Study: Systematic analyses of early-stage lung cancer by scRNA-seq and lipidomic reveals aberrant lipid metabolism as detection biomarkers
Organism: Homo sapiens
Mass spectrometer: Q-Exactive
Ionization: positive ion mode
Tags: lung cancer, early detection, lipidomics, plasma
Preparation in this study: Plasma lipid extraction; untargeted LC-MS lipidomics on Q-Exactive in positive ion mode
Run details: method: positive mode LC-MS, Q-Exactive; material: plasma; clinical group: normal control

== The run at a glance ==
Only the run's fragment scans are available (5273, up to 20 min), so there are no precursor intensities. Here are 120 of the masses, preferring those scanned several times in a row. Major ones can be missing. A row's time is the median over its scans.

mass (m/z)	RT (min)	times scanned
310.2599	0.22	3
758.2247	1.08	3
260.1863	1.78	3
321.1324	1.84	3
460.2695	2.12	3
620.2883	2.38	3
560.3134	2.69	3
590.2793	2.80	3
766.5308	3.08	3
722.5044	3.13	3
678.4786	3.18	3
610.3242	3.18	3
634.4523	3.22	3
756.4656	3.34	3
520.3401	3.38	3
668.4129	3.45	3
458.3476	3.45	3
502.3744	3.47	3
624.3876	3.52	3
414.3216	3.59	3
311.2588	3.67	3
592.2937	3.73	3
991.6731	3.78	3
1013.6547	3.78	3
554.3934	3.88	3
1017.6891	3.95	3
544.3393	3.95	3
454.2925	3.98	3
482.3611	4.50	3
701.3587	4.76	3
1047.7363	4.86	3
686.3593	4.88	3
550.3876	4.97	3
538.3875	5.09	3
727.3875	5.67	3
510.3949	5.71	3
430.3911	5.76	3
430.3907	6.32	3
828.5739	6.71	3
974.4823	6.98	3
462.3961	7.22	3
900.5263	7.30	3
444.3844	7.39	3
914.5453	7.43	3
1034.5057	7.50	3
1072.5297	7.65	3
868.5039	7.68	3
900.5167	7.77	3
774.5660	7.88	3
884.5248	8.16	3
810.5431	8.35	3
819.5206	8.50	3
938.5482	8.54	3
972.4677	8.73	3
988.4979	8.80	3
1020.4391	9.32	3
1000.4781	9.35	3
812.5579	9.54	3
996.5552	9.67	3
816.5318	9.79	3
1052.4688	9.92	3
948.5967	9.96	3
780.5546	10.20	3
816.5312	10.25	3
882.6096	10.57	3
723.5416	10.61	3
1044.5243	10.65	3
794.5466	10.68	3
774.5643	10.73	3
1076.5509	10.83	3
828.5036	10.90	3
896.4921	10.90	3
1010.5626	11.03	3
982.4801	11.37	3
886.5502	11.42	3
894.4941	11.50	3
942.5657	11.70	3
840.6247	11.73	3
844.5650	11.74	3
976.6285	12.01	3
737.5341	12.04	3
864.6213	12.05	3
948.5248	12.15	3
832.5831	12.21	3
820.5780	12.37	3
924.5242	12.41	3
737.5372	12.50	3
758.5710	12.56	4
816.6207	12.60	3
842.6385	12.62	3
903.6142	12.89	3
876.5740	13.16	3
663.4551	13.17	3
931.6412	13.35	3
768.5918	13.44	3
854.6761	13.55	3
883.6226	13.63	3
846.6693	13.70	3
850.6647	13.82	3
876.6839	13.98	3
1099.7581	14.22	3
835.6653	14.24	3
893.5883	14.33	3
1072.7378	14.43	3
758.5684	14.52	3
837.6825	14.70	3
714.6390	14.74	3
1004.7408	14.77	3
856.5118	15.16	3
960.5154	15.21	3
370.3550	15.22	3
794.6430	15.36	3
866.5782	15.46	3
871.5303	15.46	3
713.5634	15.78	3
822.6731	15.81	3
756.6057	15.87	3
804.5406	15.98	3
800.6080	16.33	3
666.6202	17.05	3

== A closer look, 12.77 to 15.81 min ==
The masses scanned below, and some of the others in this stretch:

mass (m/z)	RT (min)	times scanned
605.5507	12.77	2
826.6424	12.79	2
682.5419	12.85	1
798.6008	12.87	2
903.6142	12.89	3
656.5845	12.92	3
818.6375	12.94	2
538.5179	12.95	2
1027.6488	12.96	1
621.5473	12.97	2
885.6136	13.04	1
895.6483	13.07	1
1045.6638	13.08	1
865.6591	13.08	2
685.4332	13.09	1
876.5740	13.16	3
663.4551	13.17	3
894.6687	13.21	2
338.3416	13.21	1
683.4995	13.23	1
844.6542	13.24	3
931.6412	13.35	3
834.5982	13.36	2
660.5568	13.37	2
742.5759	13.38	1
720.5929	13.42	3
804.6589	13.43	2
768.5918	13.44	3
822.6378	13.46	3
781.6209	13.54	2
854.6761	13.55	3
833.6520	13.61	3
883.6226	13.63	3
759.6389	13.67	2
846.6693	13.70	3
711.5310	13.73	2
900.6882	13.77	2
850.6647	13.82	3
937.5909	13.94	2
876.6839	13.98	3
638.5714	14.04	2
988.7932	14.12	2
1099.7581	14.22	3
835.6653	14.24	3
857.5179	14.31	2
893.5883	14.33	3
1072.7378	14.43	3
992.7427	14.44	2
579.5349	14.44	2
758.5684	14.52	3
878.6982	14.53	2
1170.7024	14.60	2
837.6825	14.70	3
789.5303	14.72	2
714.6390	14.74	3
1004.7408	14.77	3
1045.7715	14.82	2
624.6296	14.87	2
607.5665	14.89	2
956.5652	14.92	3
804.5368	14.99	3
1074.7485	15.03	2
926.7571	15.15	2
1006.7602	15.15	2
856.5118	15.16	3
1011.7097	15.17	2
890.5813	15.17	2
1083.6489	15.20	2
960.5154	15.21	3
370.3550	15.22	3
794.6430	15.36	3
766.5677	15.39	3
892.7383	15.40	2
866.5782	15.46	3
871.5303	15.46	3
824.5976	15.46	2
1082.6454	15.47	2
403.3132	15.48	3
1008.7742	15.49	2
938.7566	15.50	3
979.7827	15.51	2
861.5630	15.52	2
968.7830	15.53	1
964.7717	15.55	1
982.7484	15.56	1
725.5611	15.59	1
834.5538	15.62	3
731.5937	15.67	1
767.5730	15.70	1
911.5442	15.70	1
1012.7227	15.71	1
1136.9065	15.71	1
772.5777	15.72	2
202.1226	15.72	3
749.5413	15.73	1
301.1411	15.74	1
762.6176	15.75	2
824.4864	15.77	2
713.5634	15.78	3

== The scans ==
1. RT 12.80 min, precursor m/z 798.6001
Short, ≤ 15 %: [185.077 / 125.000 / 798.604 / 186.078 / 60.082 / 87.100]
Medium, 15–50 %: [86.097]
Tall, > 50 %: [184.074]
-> Composition C45H85NO8P+; not identified further. Likely class: Glycerophospholipids.
Peak assignments: 798.604: C45H85NO8P+ precursor | 125.000: C2H6O4P+ | 86.097: C5H12N+

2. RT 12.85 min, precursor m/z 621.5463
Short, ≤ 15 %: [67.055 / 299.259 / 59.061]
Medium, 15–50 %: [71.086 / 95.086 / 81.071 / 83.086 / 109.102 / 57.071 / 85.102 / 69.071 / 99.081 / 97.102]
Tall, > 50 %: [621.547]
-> Composition C39H73O5+; not identified further. Likely class: Glycerolipids.
Peak assignments: 621.547: C39H73O5+ precursor | 299.259: C18H35O3+ | 109.102: C8H13+ | 99.081: C6H11O+ | 97.102: C7H13+ | 95.086: C7H11+ | 85.102: C6H13+ | 83.086: C6H11+ | 81.071: C6H9+ | 71.086: C5H11+ | 69.071: C5H9+ | 67.055: C5H7+ | 57.071: C4H9+

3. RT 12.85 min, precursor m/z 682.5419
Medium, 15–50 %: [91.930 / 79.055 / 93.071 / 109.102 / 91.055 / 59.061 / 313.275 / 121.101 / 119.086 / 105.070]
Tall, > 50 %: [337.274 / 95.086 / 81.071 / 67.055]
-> diacylglycerol; DG 40:8; C43H68O5; [M+NH4]+. Sum composition; the individual chains are not resolved.
Peak assignments: 337.274: C21H37O3+ | 313.275: C19H37O3+ | 121.101: C9H13+ | 119.086: C9H11+ | 109.102: C8H13+ | 105.070: C8H9+ | 95.086: C7H11+ | 93.071: C7H9+ | 91.055: C7H7+ | 81.071: C6H9+ | 79.055: C6H7+ | 67.055: C5H7+

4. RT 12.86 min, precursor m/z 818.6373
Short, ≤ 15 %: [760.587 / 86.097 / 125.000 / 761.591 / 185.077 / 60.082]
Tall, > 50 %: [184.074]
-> Composition C47H90NNaO6P+; not identified further. Another ion of the same compound would help confirm this.
Peak assignments: 86.097: C5H12N+

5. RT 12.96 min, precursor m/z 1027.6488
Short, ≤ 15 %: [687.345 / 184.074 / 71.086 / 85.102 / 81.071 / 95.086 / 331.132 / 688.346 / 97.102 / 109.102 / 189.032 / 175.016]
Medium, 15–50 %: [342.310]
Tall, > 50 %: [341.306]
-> By mass alone: 95.086 C7H11+, 85.102 C6H13+, 81.071 C6H9+, 71.086 C5H11+.

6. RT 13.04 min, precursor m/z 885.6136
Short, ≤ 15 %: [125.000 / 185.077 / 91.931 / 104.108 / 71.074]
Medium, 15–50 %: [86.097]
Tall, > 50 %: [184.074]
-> By mass alone: 104.108 C5H14NO+, 86.097 C5H12N+.

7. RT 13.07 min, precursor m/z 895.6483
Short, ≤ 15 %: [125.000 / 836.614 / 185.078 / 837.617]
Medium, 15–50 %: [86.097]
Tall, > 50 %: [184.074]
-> Probably PC 42:6;O, C50H88NO9P, as [M+NH4]+.
Peak assignments: 837.617: C47H86N2O8P+ | 125.000: C2H6O4P+ | 86.097: C5H12N+

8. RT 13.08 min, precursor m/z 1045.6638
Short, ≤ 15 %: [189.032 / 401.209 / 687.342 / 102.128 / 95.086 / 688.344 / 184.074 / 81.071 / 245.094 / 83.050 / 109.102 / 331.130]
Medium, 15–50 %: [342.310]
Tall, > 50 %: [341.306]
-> By mass alone: 102.128 C6H16N+, 95.086 C7H11+, 81.071 C6H9+.

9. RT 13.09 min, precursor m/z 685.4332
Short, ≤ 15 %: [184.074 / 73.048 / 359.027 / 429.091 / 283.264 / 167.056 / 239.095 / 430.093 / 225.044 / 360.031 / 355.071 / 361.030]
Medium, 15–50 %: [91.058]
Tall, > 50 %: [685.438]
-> Likely siloxane background ion.

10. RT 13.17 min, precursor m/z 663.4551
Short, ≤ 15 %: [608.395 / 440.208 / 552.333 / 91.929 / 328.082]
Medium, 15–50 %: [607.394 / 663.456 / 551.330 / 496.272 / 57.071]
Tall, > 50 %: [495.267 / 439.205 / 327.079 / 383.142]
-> Level 2: Tris(2,4-di-tert-butylphenyl)phosphate | C42H63O4P | [M+H]+ | CC(C)(C)c1ccc(OP(=O)(Oc2ccc(C(C)(C)C)cc2C(C)(C)C)Oc2ccc(C(C)(C)C)cc2C(C)(C)C)c(C(C)(C)C)c1. (Organic acids and derivatives / Organic phosphoric acids and derivatives).
Peak assignments: 663.456: C42H64O4P+ precursor | 607.394: C38H56O4P+ | 551.330: C34H48O4P+ | 495.267: C30H40O4P+ | 439.205: C26H32O4P+ | 383.142: C22H24O4P+ | 327.079: C18H16O4P+

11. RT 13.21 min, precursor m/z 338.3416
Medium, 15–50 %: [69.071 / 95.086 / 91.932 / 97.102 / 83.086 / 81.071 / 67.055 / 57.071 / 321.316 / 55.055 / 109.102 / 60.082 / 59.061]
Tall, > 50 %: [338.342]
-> Ion C22H44NO+, likely [M+H]+ of C22H43NO; structure open.
Peak assignments: 338.342: C22H44NO+ precursor | 321.316: C22H41O+ | 109.102: C8H13+ | 97.102: C7H13+ | 95.086: C7H11+ | 83.086: C6H11+ | 81.071: C6H9+ | 69.071: C5H9+ | 67.055: C5H7+ | 60.082: C3H10N+ | 57.071: C4H9+ | 55.055: C4H7+

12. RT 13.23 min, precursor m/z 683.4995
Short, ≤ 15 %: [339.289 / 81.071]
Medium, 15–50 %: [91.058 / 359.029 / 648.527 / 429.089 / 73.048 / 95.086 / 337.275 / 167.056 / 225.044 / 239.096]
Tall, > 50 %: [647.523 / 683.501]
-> Losses from the precursor: HCl to 647.523. By mass alone: 95.086 C7H11+, 81.071 C6H9+.

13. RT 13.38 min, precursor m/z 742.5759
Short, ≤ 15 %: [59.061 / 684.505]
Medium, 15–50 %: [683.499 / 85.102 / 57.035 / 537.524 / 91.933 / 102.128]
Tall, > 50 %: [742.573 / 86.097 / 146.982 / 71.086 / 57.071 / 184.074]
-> Ion C40H82NNaO7P+, likely [M+Na]+ of C40H82NO7P; structure open. Likely class: Glycerophospholipids.
Peak assignments: 742.573: C40H82NNaO7P+ precursor | 683.499: C37H73NaO7P+ | 537.524: C35H69O3+ | 146.982: C2H5NaO4P+ | 102.128: C6H16N+ | 86.097: C5H12N+ | 85.102: C6H13+ | 71.086: C5H11+ | 57.071: C4H9+ | 57.035: C3H5O+

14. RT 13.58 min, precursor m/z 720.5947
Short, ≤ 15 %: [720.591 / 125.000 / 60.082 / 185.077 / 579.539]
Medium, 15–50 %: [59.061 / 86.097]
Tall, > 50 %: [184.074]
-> Elutes with scan 13, and the two masses fit one molecule, C40H82NO7P, as [M+Na]+ there and [M+H]+ here. [M+H]+ of PC O-32:0, C40H82NO7P (rule-based lipid annotation). Only the total of carbons and double bonds is known.
Peak assignments: 720.591: C40H83NO7P+ precursor | 125.000: C2H6O4P+ | 86.097: C5H12N+

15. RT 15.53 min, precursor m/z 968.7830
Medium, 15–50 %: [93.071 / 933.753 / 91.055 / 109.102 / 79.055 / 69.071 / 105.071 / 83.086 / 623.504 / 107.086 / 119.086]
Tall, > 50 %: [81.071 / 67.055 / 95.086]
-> Losses from the precursor: H2O + NH3 to 933.753. By mass alone: 119.086 C9H11+, 109.102 C8H13+, 107.086 C8H11+, 105.071 C8H9+, 95.086 C7H11+, 93.071 C7H9+, 91.055 C7H7+, 83.086 C6H11+, 81.071 C6H9+, 79.055 C6H7+, 69.071 C5H9+, 67.055 C5H7+. Possible markers: 91.055 (benzyl or tropylium).

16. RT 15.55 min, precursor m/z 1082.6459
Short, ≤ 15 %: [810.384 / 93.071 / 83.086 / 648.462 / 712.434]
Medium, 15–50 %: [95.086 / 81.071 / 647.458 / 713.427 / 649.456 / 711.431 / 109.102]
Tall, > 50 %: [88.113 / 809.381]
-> By mass alone: 109.102 C8H13+, 95.086 C7H11+, 93.071 C7H9+, 88.113 C5H14N+, 83.086 C6H11+, 81.071 C6H9+.

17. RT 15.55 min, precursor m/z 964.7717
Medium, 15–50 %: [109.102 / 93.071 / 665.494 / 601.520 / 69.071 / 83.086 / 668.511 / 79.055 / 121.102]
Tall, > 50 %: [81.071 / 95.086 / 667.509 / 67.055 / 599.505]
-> Ion formula probably C59H107KNO6+. Another ion of the same compound would help confirm this.
Peak assignments: 667.509: C41H72KO4+ | 665.494: C41H70KO4+ | 601.520: C39H69O4+ | 599.505: C39H67O4+ | 121.102: C9H13+ | 109.102: C8H13+ | 95.086: C7H11+ | 93.071: C7H9+ | 83.086: C6H11+ | 81.071: C6H9+ | 79.055: C6H7+ | 69.071: C5H9+ | 67.055: C5H7+

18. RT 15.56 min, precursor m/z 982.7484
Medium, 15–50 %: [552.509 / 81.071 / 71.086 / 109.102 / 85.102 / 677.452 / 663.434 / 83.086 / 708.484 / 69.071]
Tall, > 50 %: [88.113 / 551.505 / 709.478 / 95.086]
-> By mass alone: 109.102 C8H13+, 95.086 C7H11+, 88.113 C5H14N+, 85.102 C6H13+, 83.086 C6H11+, 81.071 C6H9+, 71.086 C5H11+, 69.071 C5H9+.

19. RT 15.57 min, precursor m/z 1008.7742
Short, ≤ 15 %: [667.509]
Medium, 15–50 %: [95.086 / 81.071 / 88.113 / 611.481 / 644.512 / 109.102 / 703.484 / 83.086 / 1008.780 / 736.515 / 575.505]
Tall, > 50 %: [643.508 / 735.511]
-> By mass alone: 109.102 C8H13+, 95.086 C7H11+, 88.113 C5H14N+, 83.086 C6H11+, 81.071 C6H9+.

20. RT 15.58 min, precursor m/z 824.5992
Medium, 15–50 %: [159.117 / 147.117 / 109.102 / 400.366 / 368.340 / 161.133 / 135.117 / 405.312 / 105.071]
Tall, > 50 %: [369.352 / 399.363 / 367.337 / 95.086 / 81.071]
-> By mass alone: 109.102 C8H13+, 105.071 C8H9+, 95.086 C7H11+, 81.071 C6H9+.

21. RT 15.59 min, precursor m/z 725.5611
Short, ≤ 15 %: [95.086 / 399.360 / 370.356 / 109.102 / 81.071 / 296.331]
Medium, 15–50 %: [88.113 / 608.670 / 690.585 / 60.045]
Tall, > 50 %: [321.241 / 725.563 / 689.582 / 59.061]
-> By mass alone: 109.102 C8H13+, 95.086 C7H11+, 88.113 C5H14N+, 60.045 C2H6NO+, 59.061 C2H7N2+.

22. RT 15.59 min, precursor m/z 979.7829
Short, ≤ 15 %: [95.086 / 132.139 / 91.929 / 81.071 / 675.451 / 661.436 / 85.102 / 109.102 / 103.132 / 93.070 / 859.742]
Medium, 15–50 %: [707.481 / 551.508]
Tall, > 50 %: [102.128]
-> By mass alone: 132.139 C7H18NO+, 109.102 C8H13+, 102.128 C6H16N+, 95.086 C7H11+, 85.102 C6H13+, 81.071 C6H9+.

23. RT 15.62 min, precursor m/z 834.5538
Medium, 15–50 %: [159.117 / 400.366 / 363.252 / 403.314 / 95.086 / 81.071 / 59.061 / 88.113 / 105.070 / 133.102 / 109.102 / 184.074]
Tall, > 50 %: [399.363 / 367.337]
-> By mass alone: 133.102 C10H13+, 109.102 C8H13+, 105.070 C8H9+, 95.086 C7H11+, 88.113 C5H14N+, 81.071 C6H9+, 59.061 C2H7N2+.

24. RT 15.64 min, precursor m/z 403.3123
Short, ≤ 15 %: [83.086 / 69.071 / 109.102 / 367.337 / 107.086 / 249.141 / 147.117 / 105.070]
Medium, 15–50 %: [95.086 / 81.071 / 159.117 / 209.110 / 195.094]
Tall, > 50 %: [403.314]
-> Losses from the precursor: HCl to 367.337. By mass alone: 109.102 C8H13+, 107.086 C8H11+, 105.070 C8H9+, 95.086 C7H11+, 83.086 C6H11+, 81.071 C6H9+, 69.071 C5H9+. Ranked ion formulas (unconfirmed): C28H39N2+, score 0.36.

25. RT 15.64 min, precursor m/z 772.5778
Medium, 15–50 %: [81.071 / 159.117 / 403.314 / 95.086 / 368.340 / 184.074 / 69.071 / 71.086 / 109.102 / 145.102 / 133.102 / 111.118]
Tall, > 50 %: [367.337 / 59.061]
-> By mass alone: 111.118 C8H15+, 109.102 C8H13+, 95.086 C7H11+, 81.071 C6H9+, 71.086 C5H11+, 69.071 C5H9+, 59.061 C2H7N2+.

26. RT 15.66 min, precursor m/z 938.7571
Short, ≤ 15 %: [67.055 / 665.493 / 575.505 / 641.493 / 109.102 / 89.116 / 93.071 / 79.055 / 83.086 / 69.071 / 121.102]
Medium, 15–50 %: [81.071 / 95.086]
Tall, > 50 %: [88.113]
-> Ion formula probably C62H100NO5+. Another ion of the same compound would help confirm this.
Peak assignments: 665.493: C46H65O3+ | 641.493: C44H65O3+ | 575.505: C37H67O4+ | 121.102: C9H13+ | 109.102: C8H13+ | 95.086: C7H11+ | 93.071: C7H9+ | 88.113: C5H14N+ | 83.086: C6H11+ | 81.071: C6H9+ | 79.055: C6H7+ | 69.071: C5H9+ | 67.055: C5H7+

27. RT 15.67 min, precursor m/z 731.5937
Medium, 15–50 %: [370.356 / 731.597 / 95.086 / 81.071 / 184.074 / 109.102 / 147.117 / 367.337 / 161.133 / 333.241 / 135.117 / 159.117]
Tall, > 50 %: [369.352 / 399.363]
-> By mass alone: 147.117 C11H15+, 135.117 C10H15+, 109.102 C8H13+, 95.086 C7H11+, 81.071 C6H9+.

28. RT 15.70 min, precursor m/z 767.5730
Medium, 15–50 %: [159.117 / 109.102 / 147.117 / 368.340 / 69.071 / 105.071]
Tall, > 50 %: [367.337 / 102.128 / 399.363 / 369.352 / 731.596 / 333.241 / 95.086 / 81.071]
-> Losses from the precursor: HCl to 731.596. By mass alone: 109.102 C8H13+, 105.071 C8H9+, 102.128 C6H16N+, 95.086 C7H11+, 81.071 C6H9+, 69.071 C5H9+.

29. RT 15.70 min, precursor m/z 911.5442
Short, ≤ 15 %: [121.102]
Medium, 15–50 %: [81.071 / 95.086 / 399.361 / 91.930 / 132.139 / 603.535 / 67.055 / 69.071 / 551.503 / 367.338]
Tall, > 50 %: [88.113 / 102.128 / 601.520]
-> By mass alone: 132.139 C7H18NO+, 102.128 C6H16N+, 95.086 C7H11+, 88.113 C5H14N+, 81.071 C6H9+, 69.071 C5H9+, 67.055 C5H7+.

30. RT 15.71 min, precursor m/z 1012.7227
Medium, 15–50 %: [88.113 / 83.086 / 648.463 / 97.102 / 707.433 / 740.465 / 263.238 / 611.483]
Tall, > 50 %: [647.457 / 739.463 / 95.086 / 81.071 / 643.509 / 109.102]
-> By mass alone: 109.102 C8H13+, 97.102 C7H13+, 95.086 C7H11+, 88.113 C5H14N+, 83.086 C6H11+, 81.071 C6H9+.

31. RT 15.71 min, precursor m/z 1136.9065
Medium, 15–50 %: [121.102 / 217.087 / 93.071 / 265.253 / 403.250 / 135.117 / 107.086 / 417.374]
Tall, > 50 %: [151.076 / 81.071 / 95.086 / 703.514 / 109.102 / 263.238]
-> By mass alone: 121.102 C9H13+, 109.102 C8H13+, 107.086 C8H11+, 95.086 C7H11+, 93.071 C7H9+, 81.071 C6H9+.

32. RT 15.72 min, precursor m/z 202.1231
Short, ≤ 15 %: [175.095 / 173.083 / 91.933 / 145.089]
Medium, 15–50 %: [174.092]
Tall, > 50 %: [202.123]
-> [M+H]+ of C13H15NO; best candidate, uncertain: 6-ethoxy-2,4-dimethylquinoline, CCOc1ccc2nc(C)cc(C)c2c1.
Candidates for C13H15NO [M+H]+, with the chance of each: 6-ethoxy-2,4-dimethylquinoline, CCOc1ccc2nc(C)cc(C)c2c1 0.66 | other 0.34
Peak assignments: 202.123: C13H16NO+ precursor | 174.092: C11H12NO+

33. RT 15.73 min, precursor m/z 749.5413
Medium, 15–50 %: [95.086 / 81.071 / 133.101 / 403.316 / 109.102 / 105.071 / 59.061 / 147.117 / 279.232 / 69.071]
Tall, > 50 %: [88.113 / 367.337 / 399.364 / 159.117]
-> By mass alone: 109.102 C8H13+, 105.071 C8H9+, 95.086 C7H11+, 88.113 C5H14N+, 81.071 C6H9+, 69.071 C5H9+, 59.061 C2H7N2+.

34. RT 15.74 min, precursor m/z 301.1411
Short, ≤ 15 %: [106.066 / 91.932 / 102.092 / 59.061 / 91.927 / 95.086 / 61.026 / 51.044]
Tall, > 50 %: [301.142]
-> By mass alone: 106.066 C7H8N+, 95.086 C7H11+, 59.061 C2H7N2+.

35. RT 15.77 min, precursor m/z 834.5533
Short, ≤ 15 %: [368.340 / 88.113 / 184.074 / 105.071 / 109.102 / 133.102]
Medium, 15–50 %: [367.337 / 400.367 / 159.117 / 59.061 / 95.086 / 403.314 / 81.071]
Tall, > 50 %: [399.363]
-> By mass alone: 133.102 C10H13+, 109.102 C8H13+, 105.071 C8H9+, 95.086 C7H11+, 88.113 C5H14N+, 81.071 C6H9+, 59.061 C2H7N2+.

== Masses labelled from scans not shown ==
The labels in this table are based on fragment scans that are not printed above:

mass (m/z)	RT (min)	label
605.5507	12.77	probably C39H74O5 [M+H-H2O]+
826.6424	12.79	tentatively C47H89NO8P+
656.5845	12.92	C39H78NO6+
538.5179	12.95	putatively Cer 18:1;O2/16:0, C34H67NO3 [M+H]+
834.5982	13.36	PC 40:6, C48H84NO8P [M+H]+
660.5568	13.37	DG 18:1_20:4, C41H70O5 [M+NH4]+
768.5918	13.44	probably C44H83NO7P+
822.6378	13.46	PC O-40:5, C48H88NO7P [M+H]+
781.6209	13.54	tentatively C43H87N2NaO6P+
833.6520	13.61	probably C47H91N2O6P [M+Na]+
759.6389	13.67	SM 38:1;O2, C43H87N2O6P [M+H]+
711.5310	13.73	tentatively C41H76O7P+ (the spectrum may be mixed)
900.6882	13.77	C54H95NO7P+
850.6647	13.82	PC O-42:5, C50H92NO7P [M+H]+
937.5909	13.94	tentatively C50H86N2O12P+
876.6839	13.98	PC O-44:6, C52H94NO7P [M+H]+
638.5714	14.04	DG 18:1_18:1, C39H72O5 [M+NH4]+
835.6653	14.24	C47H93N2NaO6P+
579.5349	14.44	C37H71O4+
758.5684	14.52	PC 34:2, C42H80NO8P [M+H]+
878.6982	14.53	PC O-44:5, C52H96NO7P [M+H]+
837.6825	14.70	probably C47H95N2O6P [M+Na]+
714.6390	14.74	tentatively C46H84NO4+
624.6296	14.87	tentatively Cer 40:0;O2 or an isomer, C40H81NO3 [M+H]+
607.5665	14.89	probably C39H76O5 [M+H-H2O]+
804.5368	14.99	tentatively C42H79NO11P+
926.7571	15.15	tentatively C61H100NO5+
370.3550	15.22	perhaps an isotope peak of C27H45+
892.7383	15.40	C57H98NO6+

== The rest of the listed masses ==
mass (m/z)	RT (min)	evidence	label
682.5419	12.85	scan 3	DG 40:8, C43H68O5 [M+NH4]+
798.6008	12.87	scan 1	C45H85NO8P+
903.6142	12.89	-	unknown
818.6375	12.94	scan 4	probably C47H90NNaO6P+
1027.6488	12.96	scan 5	unknown
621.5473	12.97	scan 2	C39H73O5+
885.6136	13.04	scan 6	unknown
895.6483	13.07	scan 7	likely PC 42:6;O, C50H88NO9P [M+NH4]+
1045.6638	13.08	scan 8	unknown
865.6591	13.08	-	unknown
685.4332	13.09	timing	probably [M+Na]+ of the molecule that gives 663.4551 (putatively Tris(2,4-di-tert-butylphenyl)phosphate), usually a lab contaminant
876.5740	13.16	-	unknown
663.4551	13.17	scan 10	putatively Tris(2,4-di-tert-butylphenyl)phosphate, C42H63O4P [M+H]+, usually a lab contaminant
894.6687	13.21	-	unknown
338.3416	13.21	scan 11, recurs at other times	probably C22H43NO [M+H]+ (perhaps background, or a peak's tail)
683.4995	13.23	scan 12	unknown
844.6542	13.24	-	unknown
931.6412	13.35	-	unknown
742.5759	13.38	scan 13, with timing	probably [M+Na]+ of the molecule that gives 720.5929 (PC O-32:0)
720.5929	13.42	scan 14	PC O-32:0, C40H82NO7P [M+H]+
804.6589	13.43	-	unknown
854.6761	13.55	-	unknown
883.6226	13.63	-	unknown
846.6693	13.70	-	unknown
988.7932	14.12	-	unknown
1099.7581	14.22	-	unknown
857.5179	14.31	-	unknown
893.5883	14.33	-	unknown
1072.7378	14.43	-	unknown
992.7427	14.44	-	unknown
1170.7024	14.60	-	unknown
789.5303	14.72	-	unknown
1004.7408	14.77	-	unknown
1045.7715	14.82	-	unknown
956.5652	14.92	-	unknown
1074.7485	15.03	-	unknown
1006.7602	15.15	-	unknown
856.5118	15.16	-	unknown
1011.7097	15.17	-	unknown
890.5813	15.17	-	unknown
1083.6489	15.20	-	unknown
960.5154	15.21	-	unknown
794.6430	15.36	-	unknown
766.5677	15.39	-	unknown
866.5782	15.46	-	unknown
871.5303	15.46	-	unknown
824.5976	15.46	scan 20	unknown
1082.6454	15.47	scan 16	unknown
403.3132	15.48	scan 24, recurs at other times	unknown (perhaps background, or a peak's tail)
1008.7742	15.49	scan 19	unknown
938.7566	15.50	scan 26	tentatively C62H100NO5+
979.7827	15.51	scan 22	unknown
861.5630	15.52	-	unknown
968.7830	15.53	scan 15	unknown
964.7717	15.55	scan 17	tentatively C59H107KNO6+
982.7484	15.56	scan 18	unknown
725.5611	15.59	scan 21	unknown
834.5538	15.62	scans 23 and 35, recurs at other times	unknown (perhaps background, or a peak's tail)
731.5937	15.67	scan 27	unknown
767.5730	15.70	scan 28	unknown
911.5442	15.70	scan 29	unknown
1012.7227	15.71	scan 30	unknown
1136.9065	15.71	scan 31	unknown
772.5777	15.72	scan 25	unknown
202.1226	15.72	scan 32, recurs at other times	tentatively 6-ethoxy-2,4-dimethylquinoline, C13H15NO [M+H]+ (perhaps background, or a peak's tail)
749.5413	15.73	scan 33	unknown
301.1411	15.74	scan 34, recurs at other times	unknown (perhaps background, or a peak's tail)
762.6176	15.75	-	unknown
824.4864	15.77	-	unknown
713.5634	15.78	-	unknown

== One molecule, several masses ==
- At 13.17 min, 2 masses probably come from one molecule, putatively Tris(2,4-di-tert-butylphenyl)phosphate (C42H63O4P), usually a lab contaminant: 663.4551 [M+H]+ and 685.4332 [M+Na]+.
- At 13.42 min, 2 masses probably come from one molecule, PC O-32:0 (C40H82NO7P): 720.5929 [M+H]+ and 742.5759 [M+Na]+.